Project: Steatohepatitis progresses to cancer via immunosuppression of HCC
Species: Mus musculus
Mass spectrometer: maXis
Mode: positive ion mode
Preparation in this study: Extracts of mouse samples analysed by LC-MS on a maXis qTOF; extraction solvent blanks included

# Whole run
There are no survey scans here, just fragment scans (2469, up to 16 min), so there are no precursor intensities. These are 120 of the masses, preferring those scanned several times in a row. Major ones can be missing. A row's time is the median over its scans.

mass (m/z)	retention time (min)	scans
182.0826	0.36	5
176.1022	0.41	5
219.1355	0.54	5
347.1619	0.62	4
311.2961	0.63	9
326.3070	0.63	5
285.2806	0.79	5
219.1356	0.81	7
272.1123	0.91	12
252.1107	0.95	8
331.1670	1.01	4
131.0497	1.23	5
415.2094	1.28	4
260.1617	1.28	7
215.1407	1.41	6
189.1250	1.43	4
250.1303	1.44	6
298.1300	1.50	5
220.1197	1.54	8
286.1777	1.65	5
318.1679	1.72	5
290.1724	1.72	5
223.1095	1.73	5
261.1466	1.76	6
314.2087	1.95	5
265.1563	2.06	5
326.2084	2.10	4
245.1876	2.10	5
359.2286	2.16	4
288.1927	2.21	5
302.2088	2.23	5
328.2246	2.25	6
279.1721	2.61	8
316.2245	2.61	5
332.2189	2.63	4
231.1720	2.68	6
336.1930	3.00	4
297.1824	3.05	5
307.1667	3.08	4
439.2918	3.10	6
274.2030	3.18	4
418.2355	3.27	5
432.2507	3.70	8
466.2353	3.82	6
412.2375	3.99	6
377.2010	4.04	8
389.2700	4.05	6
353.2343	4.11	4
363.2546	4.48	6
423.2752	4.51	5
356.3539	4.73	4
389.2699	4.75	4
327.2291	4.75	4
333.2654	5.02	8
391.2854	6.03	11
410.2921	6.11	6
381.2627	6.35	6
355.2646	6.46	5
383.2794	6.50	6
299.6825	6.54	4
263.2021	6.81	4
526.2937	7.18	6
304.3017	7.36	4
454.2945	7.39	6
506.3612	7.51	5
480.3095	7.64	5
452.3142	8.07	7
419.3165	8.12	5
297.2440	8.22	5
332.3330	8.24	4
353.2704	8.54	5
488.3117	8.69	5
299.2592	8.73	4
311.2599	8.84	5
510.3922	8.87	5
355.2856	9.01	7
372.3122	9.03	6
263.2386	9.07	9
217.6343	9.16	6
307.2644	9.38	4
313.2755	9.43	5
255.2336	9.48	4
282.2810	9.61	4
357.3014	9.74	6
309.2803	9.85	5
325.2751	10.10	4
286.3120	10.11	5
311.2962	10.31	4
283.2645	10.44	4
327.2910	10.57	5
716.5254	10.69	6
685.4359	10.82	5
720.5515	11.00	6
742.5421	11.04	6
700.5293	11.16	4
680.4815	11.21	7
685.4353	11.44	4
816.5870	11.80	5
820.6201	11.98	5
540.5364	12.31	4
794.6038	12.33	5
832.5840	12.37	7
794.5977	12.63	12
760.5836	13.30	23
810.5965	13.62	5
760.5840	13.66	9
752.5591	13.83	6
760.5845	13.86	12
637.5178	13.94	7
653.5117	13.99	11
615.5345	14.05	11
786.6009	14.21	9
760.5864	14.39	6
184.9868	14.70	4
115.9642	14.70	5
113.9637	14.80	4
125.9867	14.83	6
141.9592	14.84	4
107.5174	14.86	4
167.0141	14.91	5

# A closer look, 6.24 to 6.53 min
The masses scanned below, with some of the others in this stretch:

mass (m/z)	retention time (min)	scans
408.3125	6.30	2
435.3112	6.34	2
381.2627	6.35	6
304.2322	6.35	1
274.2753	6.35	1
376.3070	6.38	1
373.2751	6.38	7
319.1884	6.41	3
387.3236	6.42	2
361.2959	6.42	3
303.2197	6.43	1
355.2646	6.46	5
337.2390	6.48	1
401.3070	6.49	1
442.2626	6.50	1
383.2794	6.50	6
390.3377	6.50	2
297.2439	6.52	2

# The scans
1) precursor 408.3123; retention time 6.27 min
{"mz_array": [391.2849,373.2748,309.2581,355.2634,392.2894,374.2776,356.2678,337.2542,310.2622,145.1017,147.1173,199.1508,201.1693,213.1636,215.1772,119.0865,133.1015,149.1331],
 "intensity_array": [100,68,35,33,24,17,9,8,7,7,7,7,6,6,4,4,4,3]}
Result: [M+NH4]+ of C24H38O4; probably 12-Ketolithocholic acid, CC(CCC(=O)O)C1CCC2C3CCC4CC(O)CCC4(C)C3CC(=O)C12C or a near isomer. Estimated probability 0.80.
Possible structures for C24H38O4 [M+NH4]+ (probability):
12-Ketolithocholic acid, CC(CCC(=O)O)C1CCC2C3CCC4CC(O)CCC4(C)C3CC(=O)C12C: 0.47
3a,7k-chenodeoxy-cholic-acid, CC(CCC(=O)O)C1CCC2C3C(=O)CC4CC(O)CCC4(C)C3CCC12C: 0.07
3beta-Hydroxy-11-oxo-5beta-cholan-24-oic Acid, CC(CCC(=O)O)C1CCC2C3CCC4CC(O)CCC4(C)C3C(=O)CC12C: 0.04
CC(CCC(=O)O)C1CCC2C3CCC4CCCCC4(C)C3C(=O)C(O)C12C: 0.03
something else: 0.39
Assigned peaks:
391.2849 = C24H39O4+ loss of NH3
373.2748 = C24H37O3+ loss of H2O + NH3
355.2634 = C24H35O2+ loss of 2 H2O + NH3
337.2542 = C24H33O+
309.2581 = C23H33+
213.1636 = C16H21+
147.1173 = C11H15+
145.1017 = C11H13+

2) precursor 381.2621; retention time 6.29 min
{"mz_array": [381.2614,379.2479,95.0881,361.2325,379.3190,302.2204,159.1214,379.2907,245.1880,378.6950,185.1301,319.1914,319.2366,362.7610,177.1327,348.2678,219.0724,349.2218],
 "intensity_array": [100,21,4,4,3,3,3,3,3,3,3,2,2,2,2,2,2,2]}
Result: Best ion formula, uncertain: C22H37O5+. This scan alone may not settle the call.

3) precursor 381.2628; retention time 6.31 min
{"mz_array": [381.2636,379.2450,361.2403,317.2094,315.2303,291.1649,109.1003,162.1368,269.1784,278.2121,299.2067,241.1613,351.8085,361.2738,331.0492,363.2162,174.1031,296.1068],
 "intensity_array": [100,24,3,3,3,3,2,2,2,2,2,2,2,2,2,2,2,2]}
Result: Best ion formula, uncertain: C22H37O5+. This scan alone may not settle the call.

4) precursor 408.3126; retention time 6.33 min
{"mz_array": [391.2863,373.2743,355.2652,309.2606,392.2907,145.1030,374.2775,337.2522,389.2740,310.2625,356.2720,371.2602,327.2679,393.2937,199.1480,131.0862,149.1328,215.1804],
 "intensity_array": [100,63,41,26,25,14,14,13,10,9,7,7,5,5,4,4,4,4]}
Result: Ion C24H42NO4+, likely [M+NH4]+ of C24H38O4; structure open. Estimated probability 0.84. Likely class: Steroids and steroid derivatives. This scan alone may not settle the call.
Possible structures for C24H38O4 [M+NH4]+ (probability):
3a,7k-chenodeoxy-cholic-acid, CC(CCC(=O)O)C1CCC2C3C(=O)CC4CC(O)CCC4(C)C3CCC12C: 0.09
12-Ketolithocholic acid, CC(CCC(=O)O)C1CCC2C3CCC4CC(O)CCC4(C)C3CC(=O)C12C: 0.07
3beta-Hydroxy-11-oxo-5beta-cholan-24-oic Acid, CC(CCC(=O)O)C1CCC2C3CCC4CC(O)CCC4(C)C3C(=O)CC12C: 0.04
CC(CCC(=O)O)C1CCC2C3CC(=O)C4CC(O)CCC4(C)C3CCC12C: 0.03
something else: 0.77
Assigned peaks:
391.2863 = C24H39O4+ loss of NH3
373.2743 = C24H37O3+ loss of H2O + NH3
355.2652 = C24H35O2+ loss of 2 H2O + NH3
337.2522 = C24H33O+
327.2679 = C23H35O+
309.2606 = C23H33+
199.1480 = C15H19+
145.1030 = C11H13+

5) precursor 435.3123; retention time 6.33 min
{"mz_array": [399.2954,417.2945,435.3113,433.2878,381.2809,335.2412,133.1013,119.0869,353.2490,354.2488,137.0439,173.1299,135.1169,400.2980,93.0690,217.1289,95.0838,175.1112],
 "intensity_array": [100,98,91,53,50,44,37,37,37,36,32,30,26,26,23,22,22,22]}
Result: Mass differences fit 3 H2O to 381.2809.

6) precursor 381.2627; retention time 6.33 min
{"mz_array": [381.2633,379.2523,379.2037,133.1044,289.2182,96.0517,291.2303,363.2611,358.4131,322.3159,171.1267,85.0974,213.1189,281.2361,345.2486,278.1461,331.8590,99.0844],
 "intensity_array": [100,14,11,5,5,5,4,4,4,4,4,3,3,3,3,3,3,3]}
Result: Best ion formula, uncertain: C22H37O5+. This scan alone may not settle the call.

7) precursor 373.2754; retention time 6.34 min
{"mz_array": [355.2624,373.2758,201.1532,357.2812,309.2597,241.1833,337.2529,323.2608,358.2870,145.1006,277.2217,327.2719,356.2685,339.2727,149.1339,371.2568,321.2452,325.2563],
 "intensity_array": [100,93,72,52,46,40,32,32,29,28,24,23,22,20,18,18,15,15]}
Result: Best ion formula, uncertain: C24H37O3+.

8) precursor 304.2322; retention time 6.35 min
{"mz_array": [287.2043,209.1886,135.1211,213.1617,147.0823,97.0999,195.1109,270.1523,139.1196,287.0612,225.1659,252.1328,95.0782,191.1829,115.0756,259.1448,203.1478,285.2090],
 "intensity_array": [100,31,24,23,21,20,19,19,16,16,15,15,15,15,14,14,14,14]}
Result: Mass differences fit NH3 to 287.2043. By mass alone: 97.0999 C7H13+. Formula candidates: C16H34NO2S+ 0.13.

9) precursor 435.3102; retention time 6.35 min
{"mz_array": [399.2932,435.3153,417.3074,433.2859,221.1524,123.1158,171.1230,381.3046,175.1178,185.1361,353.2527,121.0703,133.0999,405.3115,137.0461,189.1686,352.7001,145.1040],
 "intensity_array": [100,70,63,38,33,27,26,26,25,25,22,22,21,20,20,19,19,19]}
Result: Best ion formula, uncertain: C26H43O5+. Much of the strong signal is not assigned to this ion.

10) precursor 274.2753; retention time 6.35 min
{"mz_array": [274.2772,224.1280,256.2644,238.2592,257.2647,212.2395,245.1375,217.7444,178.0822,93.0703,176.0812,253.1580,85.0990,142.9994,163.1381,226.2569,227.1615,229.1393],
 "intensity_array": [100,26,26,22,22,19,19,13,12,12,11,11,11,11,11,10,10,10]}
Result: Best ion formula, uncertain: C16H36NO2+. Much of the strong signal is not assigned to this ion.

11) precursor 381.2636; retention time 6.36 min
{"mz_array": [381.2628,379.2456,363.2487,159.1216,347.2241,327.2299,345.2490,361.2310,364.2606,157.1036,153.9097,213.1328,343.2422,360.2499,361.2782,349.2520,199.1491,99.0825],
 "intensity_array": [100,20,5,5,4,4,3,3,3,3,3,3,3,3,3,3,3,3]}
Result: Best ion formula, uncertain: C22H37O5+.

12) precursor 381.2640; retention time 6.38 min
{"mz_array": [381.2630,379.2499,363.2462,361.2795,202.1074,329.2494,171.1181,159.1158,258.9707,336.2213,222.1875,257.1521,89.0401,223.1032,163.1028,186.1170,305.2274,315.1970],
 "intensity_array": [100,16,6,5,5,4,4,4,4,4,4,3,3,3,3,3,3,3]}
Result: Best ion formula, uncertain: C22H37O5+. This scan alone may not settle the call.

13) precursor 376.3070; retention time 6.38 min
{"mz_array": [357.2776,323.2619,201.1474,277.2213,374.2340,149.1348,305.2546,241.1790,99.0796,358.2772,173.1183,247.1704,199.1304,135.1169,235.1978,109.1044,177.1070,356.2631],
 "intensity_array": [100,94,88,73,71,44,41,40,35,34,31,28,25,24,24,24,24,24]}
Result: Best ion formula, uncertain: C20H42NO5+. This scan alone may not settle the call. Much of the strong signal is not assigned to this ion.

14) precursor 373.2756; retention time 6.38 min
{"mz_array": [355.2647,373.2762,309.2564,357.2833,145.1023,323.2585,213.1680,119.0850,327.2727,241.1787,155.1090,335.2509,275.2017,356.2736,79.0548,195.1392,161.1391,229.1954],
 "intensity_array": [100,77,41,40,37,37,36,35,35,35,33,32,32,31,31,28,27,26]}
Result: Best ion formula, uncertain: C24H37O3+. Estimated probability 0.81.
Assigned peaks:
373.2762 = precursor
355.2647 = C24H35O2+ loss of H2O
323.2585 = C20H35O3+ loss of C4H2
309.2564 = C23H33+ loss of CH2O2 + H2O
275.2017 = C18H27O2+ loss of C6H10O
241.1787 = C14H25O3+
229.1954 = C17H25+
195.1392 = C12H19O2+
145.1023 = C11H13+
119.0850 = C9H11+
79.0548 = C6H7+

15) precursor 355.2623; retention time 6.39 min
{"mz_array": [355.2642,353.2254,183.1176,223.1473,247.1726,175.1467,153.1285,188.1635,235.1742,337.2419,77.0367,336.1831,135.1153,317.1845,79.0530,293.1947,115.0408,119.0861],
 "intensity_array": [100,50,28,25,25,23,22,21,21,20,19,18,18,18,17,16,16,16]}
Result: The ion is C24H35O2+. This scan alone may not settle the call. Much of the strong signal is not assigned to this ion.

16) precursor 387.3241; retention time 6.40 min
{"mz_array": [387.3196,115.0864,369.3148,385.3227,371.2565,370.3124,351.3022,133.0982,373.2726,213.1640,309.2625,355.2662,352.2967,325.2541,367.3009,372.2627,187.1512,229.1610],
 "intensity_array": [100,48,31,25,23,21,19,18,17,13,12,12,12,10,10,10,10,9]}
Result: Best ion formula, uncertain: C21H43N2O4+. This scan alone may not settle the call.

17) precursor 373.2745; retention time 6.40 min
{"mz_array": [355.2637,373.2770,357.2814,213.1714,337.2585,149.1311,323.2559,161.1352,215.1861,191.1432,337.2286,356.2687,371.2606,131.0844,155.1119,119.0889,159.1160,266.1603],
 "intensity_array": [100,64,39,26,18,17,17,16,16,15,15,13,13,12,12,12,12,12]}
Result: Best ion formula, uncertain: C24H37O3+.

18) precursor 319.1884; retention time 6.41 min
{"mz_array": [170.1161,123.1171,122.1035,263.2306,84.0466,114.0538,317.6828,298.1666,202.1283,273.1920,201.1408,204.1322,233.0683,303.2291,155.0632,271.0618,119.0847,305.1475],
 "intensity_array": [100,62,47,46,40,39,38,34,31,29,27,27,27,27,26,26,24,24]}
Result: Not annotated.

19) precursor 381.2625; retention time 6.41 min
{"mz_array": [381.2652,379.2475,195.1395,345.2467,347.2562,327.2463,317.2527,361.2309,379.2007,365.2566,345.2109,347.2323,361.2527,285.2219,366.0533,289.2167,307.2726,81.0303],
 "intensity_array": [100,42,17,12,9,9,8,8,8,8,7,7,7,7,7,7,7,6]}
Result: Best ion formula, uncertain: C22H37O5+. This scan alone may not settle the call.

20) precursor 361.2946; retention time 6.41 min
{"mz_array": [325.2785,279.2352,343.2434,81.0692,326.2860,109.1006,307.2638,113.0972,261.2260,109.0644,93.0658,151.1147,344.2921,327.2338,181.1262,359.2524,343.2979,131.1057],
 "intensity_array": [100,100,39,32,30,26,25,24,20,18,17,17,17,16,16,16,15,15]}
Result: Best ion formula, uncertain: C20H41O5+. This scan alone may not settle the call. Much of the strong signal is not assigned to this ion.

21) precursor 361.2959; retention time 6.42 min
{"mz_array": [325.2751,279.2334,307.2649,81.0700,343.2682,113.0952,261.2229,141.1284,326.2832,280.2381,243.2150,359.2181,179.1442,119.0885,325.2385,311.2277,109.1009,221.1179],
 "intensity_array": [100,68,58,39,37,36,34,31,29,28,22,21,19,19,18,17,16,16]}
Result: Best ion formula, uncertain: C20H41O5+. This scan alone may not settle the call. Estimated probability 0.78.
Possible structures for C20H40O5 [M+H]+ (probability):
12-ethoxy-9,13-dihydroxyoctadecanoic acid, CCCCCC(O)C(CCC(O)CCCCCCCC(=O)O)OCC: 0.12
ethyl 9,10,18-trihydroxyoctadecanoate, CCOC(=O)CCCCCCCC(O)C(O)CCCCCCCCO: 0.11
ethyl 2,2,3-trihydroxyoctadecanoate, CCCCCCCCCCCCCCCC(O)C(O)(O)C(=O)OCC: 0.03
something else: 0.74
Assigned peaks:
325.2751 = C20H37O3+ loss of 2 H2O
307.2649 = C20H35O2+ loss of 3 H2O
279.2334 = C18H31O2+
261.2229 = C18H29O+
179.1442 = C12H19O+
141.1284 = C9H17O+
113.0952 = C7H13O+
109.1009 = C8H13+
81.0700 = C6H9+

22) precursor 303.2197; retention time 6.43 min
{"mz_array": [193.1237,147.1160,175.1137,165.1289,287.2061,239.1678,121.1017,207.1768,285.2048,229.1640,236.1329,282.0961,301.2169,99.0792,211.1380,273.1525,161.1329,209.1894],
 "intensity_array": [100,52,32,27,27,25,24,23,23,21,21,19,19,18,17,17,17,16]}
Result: Best ion formula, uncertain: C16H31O5+. This scan alone may not settle the call. Much of the strong signal is not assigned to this ion.

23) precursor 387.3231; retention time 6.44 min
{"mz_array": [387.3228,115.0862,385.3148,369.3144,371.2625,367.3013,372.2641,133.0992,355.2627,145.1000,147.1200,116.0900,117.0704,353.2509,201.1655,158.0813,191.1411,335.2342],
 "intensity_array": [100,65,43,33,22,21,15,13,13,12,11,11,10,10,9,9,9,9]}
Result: The ion is C21H43N2O4+. This scan alone may not settle the call.

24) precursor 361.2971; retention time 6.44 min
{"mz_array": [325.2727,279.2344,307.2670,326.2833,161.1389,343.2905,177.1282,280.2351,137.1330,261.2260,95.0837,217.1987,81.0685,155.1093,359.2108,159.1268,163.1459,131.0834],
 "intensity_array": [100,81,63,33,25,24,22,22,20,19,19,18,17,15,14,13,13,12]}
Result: Best ion formula, uncertain: C20H41O5+. This scan alone may not settle the call.

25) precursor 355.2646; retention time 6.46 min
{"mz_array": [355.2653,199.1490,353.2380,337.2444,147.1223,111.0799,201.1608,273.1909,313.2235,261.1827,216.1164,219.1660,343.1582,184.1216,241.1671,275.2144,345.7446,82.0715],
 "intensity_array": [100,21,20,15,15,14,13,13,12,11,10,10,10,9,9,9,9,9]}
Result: The ion is C24H35O2+. This scan alone may not settle the call.

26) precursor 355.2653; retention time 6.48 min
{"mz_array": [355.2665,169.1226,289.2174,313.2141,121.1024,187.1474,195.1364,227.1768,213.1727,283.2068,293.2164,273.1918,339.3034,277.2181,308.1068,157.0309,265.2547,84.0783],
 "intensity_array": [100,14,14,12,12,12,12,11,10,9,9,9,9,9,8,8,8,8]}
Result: The ion is C24H35O2+. This scan alone may not settle the call.

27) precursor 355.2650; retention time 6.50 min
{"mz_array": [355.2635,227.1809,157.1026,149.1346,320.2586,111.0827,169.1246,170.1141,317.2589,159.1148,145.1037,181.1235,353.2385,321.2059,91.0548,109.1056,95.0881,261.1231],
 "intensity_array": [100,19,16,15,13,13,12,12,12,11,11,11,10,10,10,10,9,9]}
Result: Best ion formula, uncertain: C24H35O2+.

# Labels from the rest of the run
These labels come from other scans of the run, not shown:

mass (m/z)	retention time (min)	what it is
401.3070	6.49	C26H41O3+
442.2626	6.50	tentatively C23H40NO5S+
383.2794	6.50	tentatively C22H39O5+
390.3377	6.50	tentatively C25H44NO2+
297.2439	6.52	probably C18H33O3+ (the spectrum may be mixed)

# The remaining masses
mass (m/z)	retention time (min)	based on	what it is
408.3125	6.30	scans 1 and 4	likely 12-Ketolithocholic acid or an isomer, C24H38O4 [M+NH4]+
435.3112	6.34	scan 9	tentatively C26H43O5+ (the spectrum may be mixed)
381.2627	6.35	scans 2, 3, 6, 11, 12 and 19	tentatively C22H37O5+
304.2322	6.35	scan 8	unassigned
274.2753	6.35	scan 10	tentatively C16H36NO2+ (the spectrum may be mixed)
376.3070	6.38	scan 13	tentatively C20H42NO5+ (the spectrum may be mixed)
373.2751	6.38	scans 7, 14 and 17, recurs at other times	tentatively C24H37O3+ (perhaps background, or a peak's tail)
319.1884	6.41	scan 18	unassigned
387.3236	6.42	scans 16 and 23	tentatively C21H43N2O4+
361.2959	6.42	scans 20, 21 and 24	tentatively C20H41O5+ (the spectrum may be mixed)
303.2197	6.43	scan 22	tentatively C16H31O5+ (the spectrum may be mixed)
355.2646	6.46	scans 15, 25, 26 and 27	probably C24H35O2+ (the spectrum may be mixed)
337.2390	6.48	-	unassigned